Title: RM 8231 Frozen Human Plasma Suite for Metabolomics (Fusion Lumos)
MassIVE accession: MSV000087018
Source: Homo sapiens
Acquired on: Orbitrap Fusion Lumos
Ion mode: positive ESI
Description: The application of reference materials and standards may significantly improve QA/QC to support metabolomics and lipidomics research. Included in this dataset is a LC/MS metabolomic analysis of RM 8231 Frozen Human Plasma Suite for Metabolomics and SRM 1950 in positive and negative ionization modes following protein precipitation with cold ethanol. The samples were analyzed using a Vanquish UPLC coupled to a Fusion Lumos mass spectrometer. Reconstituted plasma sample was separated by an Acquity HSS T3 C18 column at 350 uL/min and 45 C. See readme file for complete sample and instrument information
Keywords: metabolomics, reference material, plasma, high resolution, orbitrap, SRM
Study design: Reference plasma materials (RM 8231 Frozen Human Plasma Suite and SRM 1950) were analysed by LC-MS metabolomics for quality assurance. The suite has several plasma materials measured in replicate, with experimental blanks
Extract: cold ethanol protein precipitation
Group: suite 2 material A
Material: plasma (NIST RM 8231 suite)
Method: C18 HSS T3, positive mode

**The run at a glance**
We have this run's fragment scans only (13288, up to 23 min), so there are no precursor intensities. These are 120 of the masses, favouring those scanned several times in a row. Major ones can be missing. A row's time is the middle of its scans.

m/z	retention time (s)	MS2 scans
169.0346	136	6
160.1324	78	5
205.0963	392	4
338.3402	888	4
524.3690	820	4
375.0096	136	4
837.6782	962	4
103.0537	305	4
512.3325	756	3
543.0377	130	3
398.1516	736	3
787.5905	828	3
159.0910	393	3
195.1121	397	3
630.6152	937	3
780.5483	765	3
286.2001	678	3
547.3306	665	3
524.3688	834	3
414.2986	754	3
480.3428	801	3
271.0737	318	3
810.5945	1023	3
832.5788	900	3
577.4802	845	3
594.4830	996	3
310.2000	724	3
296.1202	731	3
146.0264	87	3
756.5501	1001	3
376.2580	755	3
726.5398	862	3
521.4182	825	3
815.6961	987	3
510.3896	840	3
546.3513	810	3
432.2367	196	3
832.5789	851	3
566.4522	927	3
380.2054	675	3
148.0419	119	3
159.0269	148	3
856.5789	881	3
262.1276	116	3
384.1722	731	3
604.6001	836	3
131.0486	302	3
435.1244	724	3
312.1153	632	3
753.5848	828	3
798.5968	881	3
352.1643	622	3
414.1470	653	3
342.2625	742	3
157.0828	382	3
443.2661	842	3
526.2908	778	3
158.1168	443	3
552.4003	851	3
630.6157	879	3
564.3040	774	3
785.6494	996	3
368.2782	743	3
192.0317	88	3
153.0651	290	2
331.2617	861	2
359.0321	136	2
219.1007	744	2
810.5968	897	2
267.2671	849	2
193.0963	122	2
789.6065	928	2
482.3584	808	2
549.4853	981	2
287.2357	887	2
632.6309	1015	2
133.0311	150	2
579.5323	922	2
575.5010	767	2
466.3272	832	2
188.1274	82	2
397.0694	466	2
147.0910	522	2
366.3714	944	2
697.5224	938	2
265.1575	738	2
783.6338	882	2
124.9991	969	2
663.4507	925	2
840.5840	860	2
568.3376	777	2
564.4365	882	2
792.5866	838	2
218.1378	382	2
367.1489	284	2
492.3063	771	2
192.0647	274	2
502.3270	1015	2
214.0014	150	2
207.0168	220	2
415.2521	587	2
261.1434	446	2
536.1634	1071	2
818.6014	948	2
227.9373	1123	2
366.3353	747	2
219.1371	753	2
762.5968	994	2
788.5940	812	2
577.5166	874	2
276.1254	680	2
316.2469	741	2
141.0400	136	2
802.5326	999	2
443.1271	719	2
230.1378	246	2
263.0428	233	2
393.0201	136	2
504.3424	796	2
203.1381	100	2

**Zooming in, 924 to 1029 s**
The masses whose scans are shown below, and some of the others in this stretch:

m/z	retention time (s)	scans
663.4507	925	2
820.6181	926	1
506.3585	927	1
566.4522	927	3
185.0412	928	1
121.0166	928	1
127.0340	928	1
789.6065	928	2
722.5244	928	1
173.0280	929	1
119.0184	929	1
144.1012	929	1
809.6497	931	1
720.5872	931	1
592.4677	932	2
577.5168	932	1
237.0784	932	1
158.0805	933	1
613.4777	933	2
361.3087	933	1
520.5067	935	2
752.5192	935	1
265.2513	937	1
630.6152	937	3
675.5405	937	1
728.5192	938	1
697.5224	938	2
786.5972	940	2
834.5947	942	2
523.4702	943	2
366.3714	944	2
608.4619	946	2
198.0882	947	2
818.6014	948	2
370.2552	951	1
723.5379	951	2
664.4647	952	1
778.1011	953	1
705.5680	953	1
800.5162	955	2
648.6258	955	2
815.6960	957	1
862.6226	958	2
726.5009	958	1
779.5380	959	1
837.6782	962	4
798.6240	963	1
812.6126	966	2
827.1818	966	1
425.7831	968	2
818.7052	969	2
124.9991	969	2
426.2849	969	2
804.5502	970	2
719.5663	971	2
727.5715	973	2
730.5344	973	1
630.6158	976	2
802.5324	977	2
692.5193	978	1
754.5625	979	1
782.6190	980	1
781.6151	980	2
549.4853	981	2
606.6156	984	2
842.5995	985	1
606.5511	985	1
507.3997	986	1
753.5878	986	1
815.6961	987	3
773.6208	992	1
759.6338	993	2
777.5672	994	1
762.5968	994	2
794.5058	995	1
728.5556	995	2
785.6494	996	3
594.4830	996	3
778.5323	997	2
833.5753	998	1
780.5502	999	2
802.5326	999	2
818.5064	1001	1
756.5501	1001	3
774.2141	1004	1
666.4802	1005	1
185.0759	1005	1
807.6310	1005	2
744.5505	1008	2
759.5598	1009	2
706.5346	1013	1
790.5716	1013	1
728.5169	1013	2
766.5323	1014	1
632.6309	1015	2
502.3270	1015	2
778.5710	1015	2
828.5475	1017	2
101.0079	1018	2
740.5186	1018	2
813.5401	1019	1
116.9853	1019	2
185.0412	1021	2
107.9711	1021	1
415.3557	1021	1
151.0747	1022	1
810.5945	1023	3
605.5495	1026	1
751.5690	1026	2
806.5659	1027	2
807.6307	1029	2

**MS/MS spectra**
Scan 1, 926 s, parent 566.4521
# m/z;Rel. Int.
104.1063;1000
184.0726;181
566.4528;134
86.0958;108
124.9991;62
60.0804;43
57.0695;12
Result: Ion formula C30H65NO6P+; adduct and structure open. Class: Glycerophospholipids.
Peaks: 60.0804 = C3H10N+; 86.0958 = C5H12N+; 104.1063 = C5H14NO+; 124.9991 = C2H6O4P+; 184.0726 = C5H15NO4P+; 566.4528 = C30H65NO6P+ (precursor)

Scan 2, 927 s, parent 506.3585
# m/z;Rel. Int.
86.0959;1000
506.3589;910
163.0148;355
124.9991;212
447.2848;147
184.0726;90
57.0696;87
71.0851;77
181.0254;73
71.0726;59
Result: Ion formula C26H53NO6P+; adduct and structure open. Class: Glycerophospholipids.
Peaks: 57.0696 = C4H9+; 71.0851 = C5H11+; 86.0959 = C5H12N+; 124.9991 = C2H6O4P+; 163.0148 = C5H8O4P+; 181.0254 = C5H10O5P+; 184.0726 = C5H15NO4P+; 447.2848 = C23H44O6P+ (loss of C3H9N); 506.3589 = C26H53NO6P+ (precursor)

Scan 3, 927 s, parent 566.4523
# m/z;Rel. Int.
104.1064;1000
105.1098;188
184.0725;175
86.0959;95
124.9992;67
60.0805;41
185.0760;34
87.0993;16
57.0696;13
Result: Ion formula C30H65NO6P+; adduct and structure open. Class: Glycerophospholipids.
Peaks: 60.0805 = C3H10N+; 86.0959 = C5H12N+; 104.1064 = C5H14NO+; 124.9992 = C2H6O4P+; 184.0725 = C5H15NO4P+

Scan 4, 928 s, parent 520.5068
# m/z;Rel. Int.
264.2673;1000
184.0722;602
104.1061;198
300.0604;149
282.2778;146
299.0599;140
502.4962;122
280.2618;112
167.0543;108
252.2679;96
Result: ceramide; Cer 18:1;O2/16:0; C34H67NO3; [M+H-H2O]+.
Peaks: 264.2673 = C18H34N+; 280.2618 = C18H34NO+; 282.2778 = C18H36NO+; 502.4962 = C34H64NO+ (loss of H2O)

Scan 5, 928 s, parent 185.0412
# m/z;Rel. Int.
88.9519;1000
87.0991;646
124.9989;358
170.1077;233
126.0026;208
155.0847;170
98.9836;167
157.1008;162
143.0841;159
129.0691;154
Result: Not annotated.

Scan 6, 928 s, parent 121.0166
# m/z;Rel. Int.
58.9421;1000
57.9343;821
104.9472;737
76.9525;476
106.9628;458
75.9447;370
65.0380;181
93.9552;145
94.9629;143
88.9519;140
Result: Reads as inorganic or metal-containing ion.

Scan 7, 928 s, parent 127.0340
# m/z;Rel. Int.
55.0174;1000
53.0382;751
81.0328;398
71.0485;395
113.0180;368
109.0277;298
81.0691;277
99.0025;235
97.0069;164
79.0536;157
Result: Neutral losses: C2H4 to 99.0025. By mass alone: 71.0485 C4H7O+, 53.0382 C4H5+.

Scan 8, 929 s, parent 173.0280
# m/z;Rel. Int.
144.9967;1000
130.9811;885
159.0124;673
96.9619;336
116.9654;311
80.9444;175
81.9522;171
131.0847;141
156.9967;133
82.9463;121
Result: Reads as inorganic or metal-containing ion. This scan alone may not settle the call.

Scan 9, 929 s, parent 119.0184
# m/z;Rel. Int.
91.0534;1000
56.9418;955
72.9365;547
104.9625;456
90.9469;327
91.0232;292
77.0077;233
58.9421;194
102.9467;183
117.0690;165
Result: Reads as inorganic or metal-containing ion. This scan alone may not settle the call.

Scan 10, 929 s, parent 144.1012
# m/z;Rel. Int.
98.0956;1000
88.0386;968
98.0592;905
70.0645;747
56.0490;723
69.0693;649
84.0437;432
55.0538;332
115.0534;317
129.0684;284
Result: Ion formula C7H14NO2+; adduct and structure open.
Peaks: 55.0538 = C4H7+ (loss of C3H7NO2); 56.0490 = C3H6N+ (loss of C4H8O2); 69.0693 = C5H9+ (loss of C2H5NO2); 70.0645 = C4H8N+ (loss of C3H6O2); 84.0437 = C4H6NO+ (loss of C3H8O); 88.0386 = C3H6NO2+ (loss of C4H8); 98.0592 = C5H8NO+ (loss of C2H6O); 98.0956 = C6H12N+ (loss of CH2O2)

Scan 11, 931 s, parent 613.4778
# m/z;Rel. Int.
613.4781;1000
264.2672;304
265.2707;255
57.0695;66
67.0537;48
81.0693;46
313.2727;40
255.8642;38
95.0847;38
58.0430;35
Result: By mass alone: 95.0847 C7H11+, 81.0693 C6H9+, 67.0537 C5H7+, 57.0695 C4H9+.

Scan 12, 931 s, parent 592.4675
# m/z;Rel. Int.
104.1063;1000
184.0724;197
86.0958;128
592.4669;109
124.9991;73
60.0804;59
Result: Lipid LPC O-24:1 (C32H66NO6P, [M+H]+); chains and positions are not fixed.
Peaks: 60.0804 = C3H10N+; 86.0958 = C5H12N+; 104.1063 = C5H14NO+; 124.9991 = C2H6O4P+; 184.0724 = C5H15NO4P+; 592.4669 = C32H67NO6P+ (precursor)

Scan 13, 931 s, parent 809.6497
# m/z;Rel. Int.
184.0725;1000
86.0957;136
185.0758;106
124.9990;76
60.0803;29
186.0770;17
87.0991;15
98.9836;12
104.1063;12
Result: Probably SM 42:4;O2, C47H89N2O6P, as [M+H]+. Another ion of the same compound would help confirm this.
Peaks: 86.0957 = C5H12N+; 124.9990 = C2H6O4P+; 184.0725 = C5H15NO4P+

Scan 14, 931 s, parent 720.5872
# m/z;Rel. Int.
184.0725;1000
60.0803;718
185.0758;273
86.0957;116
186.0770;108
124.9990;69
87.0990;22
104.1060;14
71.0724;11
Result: Lipid: PC O-32:0 (C40H82NO7P, [M+H]+).
Peaks: 60.0803 = C3H10N+; 86.0957 = C5H12N+; 124.9990 = C2H6O4P+; 184.0725 = C5H15NO4P+

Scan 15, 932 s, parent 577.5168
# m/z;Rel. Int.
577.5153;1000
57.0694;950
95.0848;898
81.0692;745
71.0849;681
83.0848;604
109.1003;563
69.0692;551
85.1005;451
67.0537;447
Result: Ion formula probably C37H69O4+.
Peaks: 57.0694 = C4H9+; 67.0537 = C5H7+; 69.0692 = C5H9+; 71.0849 = C5H11+; 81.0692 = C6H9+; 83.0848 = C6H11+; 85.1005 = C6H13+; 95.0848 = C7H11+; 109.1003 = C8H13+; 577.5153 = C37H69O4+ (precursor)

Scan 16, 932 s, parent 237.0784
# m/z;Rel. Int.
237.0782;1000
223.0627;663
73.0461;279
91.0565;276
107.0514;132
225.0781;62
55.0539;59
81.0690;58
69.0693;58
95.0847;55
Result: Reads as siloxane background ion.

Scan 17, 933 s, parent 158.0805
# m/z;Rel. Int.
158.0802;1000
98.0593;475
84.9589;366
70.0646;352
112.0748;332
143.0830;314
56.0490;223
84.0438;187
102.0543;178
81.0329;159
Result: C7H12NO3+; most likely C7H11NO3 as [M+H]+. No structure assigned.
Peaks: 56.0490 = C3H6N+; 70.0646 = C4H8N+ (loss of C3H4O3); 81.0329 = C5H5O+ (loss of C2H7NO2); 84.0438 = C4H6NO+ (loss of C3H6O2); 98.0593 = C5H8NO+ (loss of C2H4O2); 102.0543 = C4H8NO2+ (loss of C3H4O); 112.0748 = C6H10NO+ (loss of CH2O2); 158.0802 = C7H12NO3+ (precursor)

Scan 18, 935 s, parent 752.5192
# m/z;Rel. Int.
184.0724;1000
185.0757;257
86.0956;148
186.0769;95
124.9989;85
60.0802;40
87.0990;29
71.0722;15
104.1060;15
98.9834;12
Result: Level 3: PC 34:5 | C42H74NO8P | [M+H]+.
Peaks: 86.0956 = C5H12N+; 124.9989 = C2H6O4P+; 184.0724 = C5H15NO4P+

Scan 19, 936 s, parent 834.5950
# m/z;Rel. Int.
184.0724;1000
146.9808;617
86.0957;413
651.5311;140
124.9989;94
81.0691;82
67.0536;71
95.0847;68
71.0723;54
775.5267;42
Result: Lipid PC 40:6 (C48H84NO8P, [M+H]+); chains and positions are not fixed.
Peaks: 67.0536 = C5H7+; 81.0691 = C6H9+; 86.0957 = C5H12N+; 95.0847 = C7H11+; 124.9989 = C2H6O4P+; 184.0724 = C5H15NO4P+; 651.5311 = C43H71O4+

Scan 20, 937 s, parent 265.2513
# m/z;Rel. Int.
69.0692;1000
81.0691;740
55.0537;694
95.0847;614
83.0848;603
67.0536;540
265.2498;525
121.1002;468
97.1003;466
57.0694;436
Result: Ion formula C18H33O+; adduct and structure open. Class: Fatty Acyls.
Peaks: 55.0537 = C4H7+; 57.0694 = C4H9+; 67.0536 = C5H7+; 69.0692 = C5H9+; 81.0691 = C6H9+; 83.0848 = C6H11+; 95.0847 = C7H11+; 97.1003 = C7H13+; 121.1002 = C9H13+; 265.2498 = C18H33O+ (precursor)

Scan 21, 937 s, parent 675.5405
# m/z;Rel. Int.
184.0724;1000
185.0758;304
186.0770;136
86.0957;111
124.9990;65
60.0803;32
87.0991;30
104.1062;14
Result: Lipid: SM 32:1;O2 (C37H75N2O6P, [M+H]+).
Peaks: 86.0957 = C5H12N+; 124.9990 = C2H6O4P+; 184.0724 = C5H15NO4P+

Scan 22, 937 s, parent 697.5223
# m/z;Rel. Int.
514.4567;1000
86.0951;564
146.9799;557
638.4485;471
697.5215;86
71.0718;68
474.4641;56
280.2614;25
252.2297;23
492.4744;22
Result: Comes out with scan 21, and the two masses fit one molecule, C37H75N2O6P, as [M+H]+ there and [M+Na]+ here. Lipid SM 32:1;O2 (C37H75N2O6P, [M+Na]+); chains and positions are not fixed.
Peaks: 86.0951 = C5H12N+; 474.4641 = C32H60NO+; 638.4485 = C34H66NNaO6P+ (loss of C3H9N); 697.5215 = C37H75N2NaO6P+ (precursor)

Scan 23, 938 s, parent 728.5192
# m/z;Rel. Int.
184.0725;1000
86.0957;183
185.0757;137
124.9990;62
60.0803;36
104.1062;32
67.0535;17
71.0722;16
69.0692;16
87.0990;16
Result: [M+H]+ of PC 32:3, C40H74NO8P (rule-based lipid annotation).
Peaks: 86.0957 = C5H12N+; 124.9990 = C2H6O4P+; 184.0725 = C5H15NO4P+

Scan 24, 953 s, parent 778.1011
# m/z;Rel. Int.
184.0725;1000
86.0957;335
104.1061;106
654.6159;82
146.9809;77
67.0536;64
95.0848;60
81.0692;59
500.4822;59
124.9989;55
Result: By mass alone: 104.1061 C5H14NO+, 95.0848 C7H11+, 86.0957 C5H12N+, 81.0692 C6H9+, 67.0536 C5H7+.

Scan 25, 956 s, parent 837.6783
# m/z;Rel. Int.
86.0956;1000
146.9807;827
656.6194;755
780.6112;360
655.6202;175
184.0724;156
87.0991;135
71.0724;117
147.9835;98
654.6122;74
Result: A weak lead: SM 42:1;O2, C47H95N2O6P, [M+Na]+.
Peaks: 86.0956 = C5H12N+; 146.9807 = C2H5NaO4P+

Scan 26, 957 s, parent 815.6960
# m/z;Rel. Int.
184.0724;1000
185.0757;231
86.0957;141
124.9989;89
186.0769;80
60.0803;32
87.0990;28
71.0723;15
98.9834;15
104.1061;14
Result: Elutes with scan 25, and the two masses fit one molecule, C47H95N2O6P, as [M+Na]+ there and [M+H]+ here. Fragments are those of a sphingomyelin. Mass fits SM 42:1;O2, C47H95N2O6P, as [M+H]+.
Peaks: 86.0957 = C5H12N+; 124.9989 = C2H6O4P+; 184.0724 = C5H15NO4P+

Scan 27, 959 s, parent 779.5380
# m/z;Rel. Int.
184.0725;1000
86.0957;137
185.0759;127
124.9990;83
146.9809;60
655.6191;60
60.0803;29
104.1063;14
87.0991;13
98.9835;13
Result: Probably PC 36:6, C44H76NO8P, as [M+H]+. The selected precursor is its M+1 isotope peak.

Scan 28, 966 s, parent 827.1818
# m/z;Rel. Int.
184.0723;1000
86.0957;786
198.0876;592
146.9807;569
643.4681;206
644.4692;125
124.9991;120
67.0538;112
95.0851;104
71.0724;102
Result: By mass alone: 95.0851 C7H11+, 86.0957 C5H12N+, 67.0538 C5H7+.

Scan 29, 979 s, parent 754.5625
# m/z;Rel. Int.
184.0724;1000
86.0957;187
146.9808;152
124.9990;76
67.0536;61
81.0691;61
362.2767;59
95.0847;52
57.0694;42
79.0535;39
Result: By mass alone: 95.0847 C7H11+, 86.0957 C5H12N+, 81.0691 C6H9+, 67.0536 C5H7+.

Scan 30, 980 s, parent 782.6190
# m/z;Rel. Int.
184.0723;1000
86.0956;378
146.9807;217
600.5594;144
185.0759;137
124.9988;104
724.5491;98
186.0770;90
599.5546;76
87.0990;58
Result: Ion formula probably C43H87N2NaO6P+. The selected precursor is its M+1 isotope peak.

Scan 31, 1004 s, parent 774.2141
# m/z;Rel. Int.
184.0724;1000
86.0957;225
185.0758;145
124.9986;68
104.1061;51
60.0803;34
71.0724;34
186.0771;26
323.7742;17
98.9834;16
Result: By mass alone: 104.1061 C5H14NO+, 86.0957 C5H12N+.

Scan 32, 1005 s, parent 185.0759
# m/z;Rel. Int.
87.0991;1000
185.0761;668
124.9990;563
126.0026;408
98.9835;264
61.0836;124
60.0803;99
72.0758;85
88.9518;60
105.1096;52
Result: Ion formula C5H15NO4P+; adduct and structure open. The selected precursor is its M+1 isotope peak.

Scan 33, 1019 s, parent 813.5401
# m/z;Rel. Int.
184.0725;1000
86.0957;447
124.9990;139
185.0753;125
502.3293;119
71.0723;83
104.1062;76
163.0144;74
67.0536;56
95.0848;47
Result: Ion formula probably C44H79NO10P+. The selected precursor is its M+1 isotope peak.

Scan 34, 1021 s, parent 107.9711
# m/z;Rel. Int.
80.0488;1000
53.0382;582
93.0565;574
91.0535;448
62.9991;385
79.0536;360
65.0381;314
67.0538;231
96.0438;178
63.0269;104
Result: Unassigned.

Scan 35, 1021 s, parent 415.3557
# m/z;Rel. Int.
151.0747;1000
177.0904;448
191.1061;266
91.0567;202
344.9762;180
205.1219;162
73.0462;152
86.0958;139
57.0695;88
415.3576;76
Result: By mass alone: 151.0747 C9H11O2+, 86.0958 C5H12N+, 57.0695 C4H9+.

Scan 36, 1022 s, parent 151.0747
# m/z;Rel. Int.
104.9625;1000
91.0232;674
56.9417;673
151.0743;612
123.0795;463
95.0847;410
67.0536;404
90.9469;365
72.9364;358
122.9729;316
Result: Ion formula C9H11O2+; adduct and structure open. Much of the strong signal is not assigned to this ion.

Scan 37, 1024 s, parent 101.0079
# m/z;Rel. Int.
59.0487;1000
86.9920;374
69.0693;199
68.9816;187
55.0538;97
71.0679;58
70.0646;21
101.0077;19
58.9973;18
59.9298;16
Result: Reads as magnesium adduct ion (MgC2H5O3+). This scan alone may not settle the call.

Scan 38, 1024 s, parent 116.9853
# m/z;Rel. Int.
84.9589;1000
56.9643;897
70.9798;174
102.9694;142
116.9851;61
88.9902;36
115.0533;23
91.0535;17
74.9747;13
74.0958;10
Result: Reads as inorganic or metal-containing ion.

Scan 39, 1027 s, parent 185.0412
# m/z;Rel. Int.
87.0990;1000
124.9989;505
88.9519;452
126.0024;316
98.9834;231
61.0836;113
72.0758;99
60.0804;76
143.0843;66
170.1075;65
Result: Not annotated.

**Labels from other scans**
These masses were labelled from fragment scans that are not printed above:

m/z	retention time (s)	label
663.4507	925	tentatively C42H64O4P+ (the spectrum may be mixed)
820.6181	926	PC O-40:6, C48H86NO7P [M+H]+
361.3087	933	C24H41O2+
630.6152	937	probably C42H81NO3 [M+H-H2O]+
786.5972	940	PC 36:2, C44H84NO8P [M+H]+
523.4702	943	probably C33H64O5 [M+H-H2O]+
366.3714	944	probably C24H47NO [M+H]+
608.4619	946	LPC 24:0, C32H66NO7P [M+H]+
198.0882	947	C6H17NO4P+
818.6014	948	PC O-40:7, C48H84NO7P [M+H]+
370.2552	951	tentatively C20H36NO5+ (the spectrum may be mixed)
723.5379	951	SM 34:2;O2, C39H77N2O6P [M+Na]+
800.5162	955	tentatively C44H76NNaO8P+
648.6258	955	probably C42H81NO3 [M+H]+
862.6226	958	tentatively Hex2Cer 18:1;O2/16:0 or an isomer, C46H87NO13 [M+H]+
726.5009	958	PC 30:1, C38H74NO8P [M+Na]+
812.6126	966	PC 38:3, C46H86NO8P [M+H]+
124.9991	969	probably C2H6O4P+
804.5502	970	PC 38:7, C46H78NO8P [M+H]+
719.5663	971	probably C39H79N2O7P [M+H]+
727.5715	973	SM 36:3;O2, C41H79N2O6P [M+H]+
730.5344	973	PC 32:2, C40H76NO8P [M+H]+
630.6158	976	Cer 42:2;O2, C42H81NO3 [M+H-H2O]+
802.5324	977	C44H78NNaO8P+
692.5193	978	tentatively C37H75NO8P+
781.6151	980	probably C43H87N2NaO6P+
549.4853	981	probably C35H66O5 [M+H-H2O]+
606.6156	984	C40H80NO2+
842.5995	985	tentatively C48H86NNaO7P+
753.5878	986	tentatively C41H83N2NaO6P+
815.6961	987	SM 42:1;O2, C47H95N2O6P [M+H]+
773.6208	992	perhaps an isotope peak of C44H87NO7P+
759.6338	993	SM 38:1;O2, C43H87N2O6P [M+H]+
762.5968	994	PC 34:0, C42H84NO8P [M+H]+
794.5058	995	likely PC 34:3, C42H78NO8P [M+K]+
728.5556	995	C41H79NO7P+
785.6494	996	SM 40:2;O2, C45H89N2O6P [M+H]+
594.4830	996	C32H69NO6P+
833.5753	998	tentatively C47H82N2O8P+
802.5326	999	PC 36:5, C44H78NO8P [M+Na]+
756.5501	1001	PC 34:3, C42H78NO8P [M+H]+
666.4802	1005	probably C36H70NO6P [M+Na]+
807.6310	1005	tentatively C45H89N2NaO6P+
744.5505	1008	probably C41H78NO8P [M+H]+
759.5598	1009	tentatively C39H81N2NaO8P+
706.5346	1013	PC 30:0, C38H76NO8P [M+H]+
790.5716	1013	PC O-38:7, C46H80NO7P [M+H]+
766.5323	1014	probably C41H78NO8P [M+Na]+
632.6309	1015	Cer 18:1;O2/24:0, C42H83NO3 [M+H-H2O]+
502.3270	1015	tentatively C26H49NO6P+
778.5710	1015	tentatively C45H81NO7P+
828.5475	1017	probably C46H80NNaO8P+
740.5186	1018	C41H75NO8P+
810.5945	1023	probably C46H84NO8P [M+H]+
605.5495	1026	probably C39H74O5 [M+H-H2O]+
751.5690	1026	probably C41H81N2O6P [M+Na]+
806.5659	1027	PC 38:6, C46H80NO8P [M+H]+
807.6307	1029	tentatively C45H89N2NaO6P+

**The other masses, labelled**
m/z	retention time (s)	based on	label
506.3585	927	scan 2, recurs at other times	C26H53NO6P+ (perhaps background, or a peak's tail)
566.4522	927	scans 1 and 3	C30H65NO6P+
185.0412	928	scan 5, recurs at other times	no label (perhaps background, or a peak's tail)
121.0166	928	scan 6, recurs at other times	probably an inorganic or metal-containing ion (perhaps background, or a peak's tail)
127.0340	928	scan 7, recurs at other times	no label (perhaps background, or a peak's tail)
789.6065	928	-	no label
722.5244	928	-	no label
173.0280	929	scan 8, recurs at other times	probably an inorganic or metal-containing ion (perhaps background, or a peak's tail)
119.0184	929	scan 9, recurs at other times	probably an inorganic or metal-containing ion (perhaps background, or a peak's tail)
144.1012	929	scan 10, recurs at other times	C7H14NO2+ (perhaps background, or a peak's tail)
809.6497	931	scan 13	likely SM 42:4;O2, C47H89N2O6P [M+H]+
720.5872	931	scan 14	PC O-32:0, C40H82NO7P [M+H]+
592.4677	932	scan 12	LPC O-24:1, C32H66NO6P [M+H]+
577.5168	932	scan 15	tentatively C37H69O4+
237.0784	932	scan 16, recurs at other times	probably a siloxane background ion (perhaps background, or a peak's tail)
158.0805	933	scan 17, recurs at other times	probably C7H11NO3 [M+H]+ (perhaps background, or a peak's tail)
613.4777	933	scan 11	no label
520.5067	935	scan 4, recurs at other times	Cer 18:1;O2/16:0, C34H67NO3 [M+H-H2O]+ (perhaps background, or a peak's tail)
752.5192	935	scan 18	PC 34:5, C42H74NO8P [M+H]+
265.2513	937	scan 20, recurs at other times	C18H33O+ (perhaps background, or a peak's tail)
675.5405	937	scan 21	SM 32:1;O2, C37H75N2O6P [M+H]+
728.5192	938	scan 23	PC 32:3, C40H74NO8P [M+H]+
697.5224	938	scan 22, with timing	probably [M+Na]+ of the molecule that gives 675.5405 (SM 32:1;O2)
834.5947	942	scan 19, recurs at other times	PC 40:6, C48H84NO8P [M+H]+ (perhaps background, or a peak's tail)
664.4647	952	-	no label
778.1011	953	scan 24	no label
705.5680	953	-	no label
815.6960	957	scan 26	SM 42:1;O2, C47H95N2O6P [M+H]+
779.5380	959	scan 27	perhaps an isotope peak of C44H77NO8P+
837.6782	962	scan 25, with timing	probably [M+Na]+ of the molecule that gives 815.6960 (SM 42:1;O2)
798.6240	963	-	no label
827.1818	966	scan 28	no label
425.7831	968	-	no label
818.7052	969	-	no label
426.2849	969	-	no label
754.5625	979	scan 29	no label
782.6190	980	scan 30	perhaps an isotope peak of C43H87N2NaO6P+
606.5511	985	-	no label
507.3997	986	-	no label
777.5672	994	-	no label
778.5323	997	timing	probably [M+Na]+ of the molecule that gives 756.5501 (PC 34:3)
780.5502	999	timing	probably [M+H]+ of the molecule that gives 802.5326 (PC 36:5)
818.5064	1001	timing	probably [M+K]+ of the molecule that gives 802.5326 (PC 36:5)
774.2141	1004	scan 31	no label
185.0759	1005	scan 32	perhaps an isotope peak of C5H15NO4P+
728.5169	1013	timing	probably [M+Na]+ of the molecule that gives 706.5346 (PC 30:0)
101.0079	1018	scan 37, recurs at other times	probably a magnesium adduct ion (perhaps background, or a peak's tail)
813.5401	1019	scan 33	perhaps an isotope peak of C44H79NO10P+
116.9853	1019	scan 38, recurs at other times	probably an inorganic or metal-containing ion (perhaps background, or a peak's tail)
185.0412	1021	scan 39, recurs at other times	no label (perhaps background, or a peak's tail)
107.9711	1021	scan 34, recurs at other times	no label (perhaps background, or a peak's tail)
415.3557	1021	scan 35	no label
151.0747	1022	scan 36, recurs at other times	probably C9H11O2+ (the spectrum may be mixed) (perhaps background, or a peak's tail)

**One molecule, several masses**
- At 937 s, 2 masses probably come from one molecule, SM 32:1;O2 (C37H75N2O6P): 675.5405 [M+H]+ and 697.5224 [M+Na]+.
- At 957 s, 2 masses probably come from one molecule, SM 42:1;O2 (C47H95N2O6P): 815.6960 [M+H]+ and 837.6782 [M+Na]+.
- At 999 s, 3 masses probably come from one molecule, PC 36:5 (C44H78NO8P): 802.5326 [M+Na]+, 780.5502 [M+H]+ and 818.5064 [M+K]+.
- At 1001 s, 2 masses probably come from one molecule, PC 34:3 (C42H78NO8P): 756.5501 [M+H]+ and 778.5323 [M+Na]+.
- At 1013 s, 2 masses probably come from one molecule, PC 30:0 (C38H76NO8P): 706.5346 [M+H]+ and 728.5169 [M+Na]+.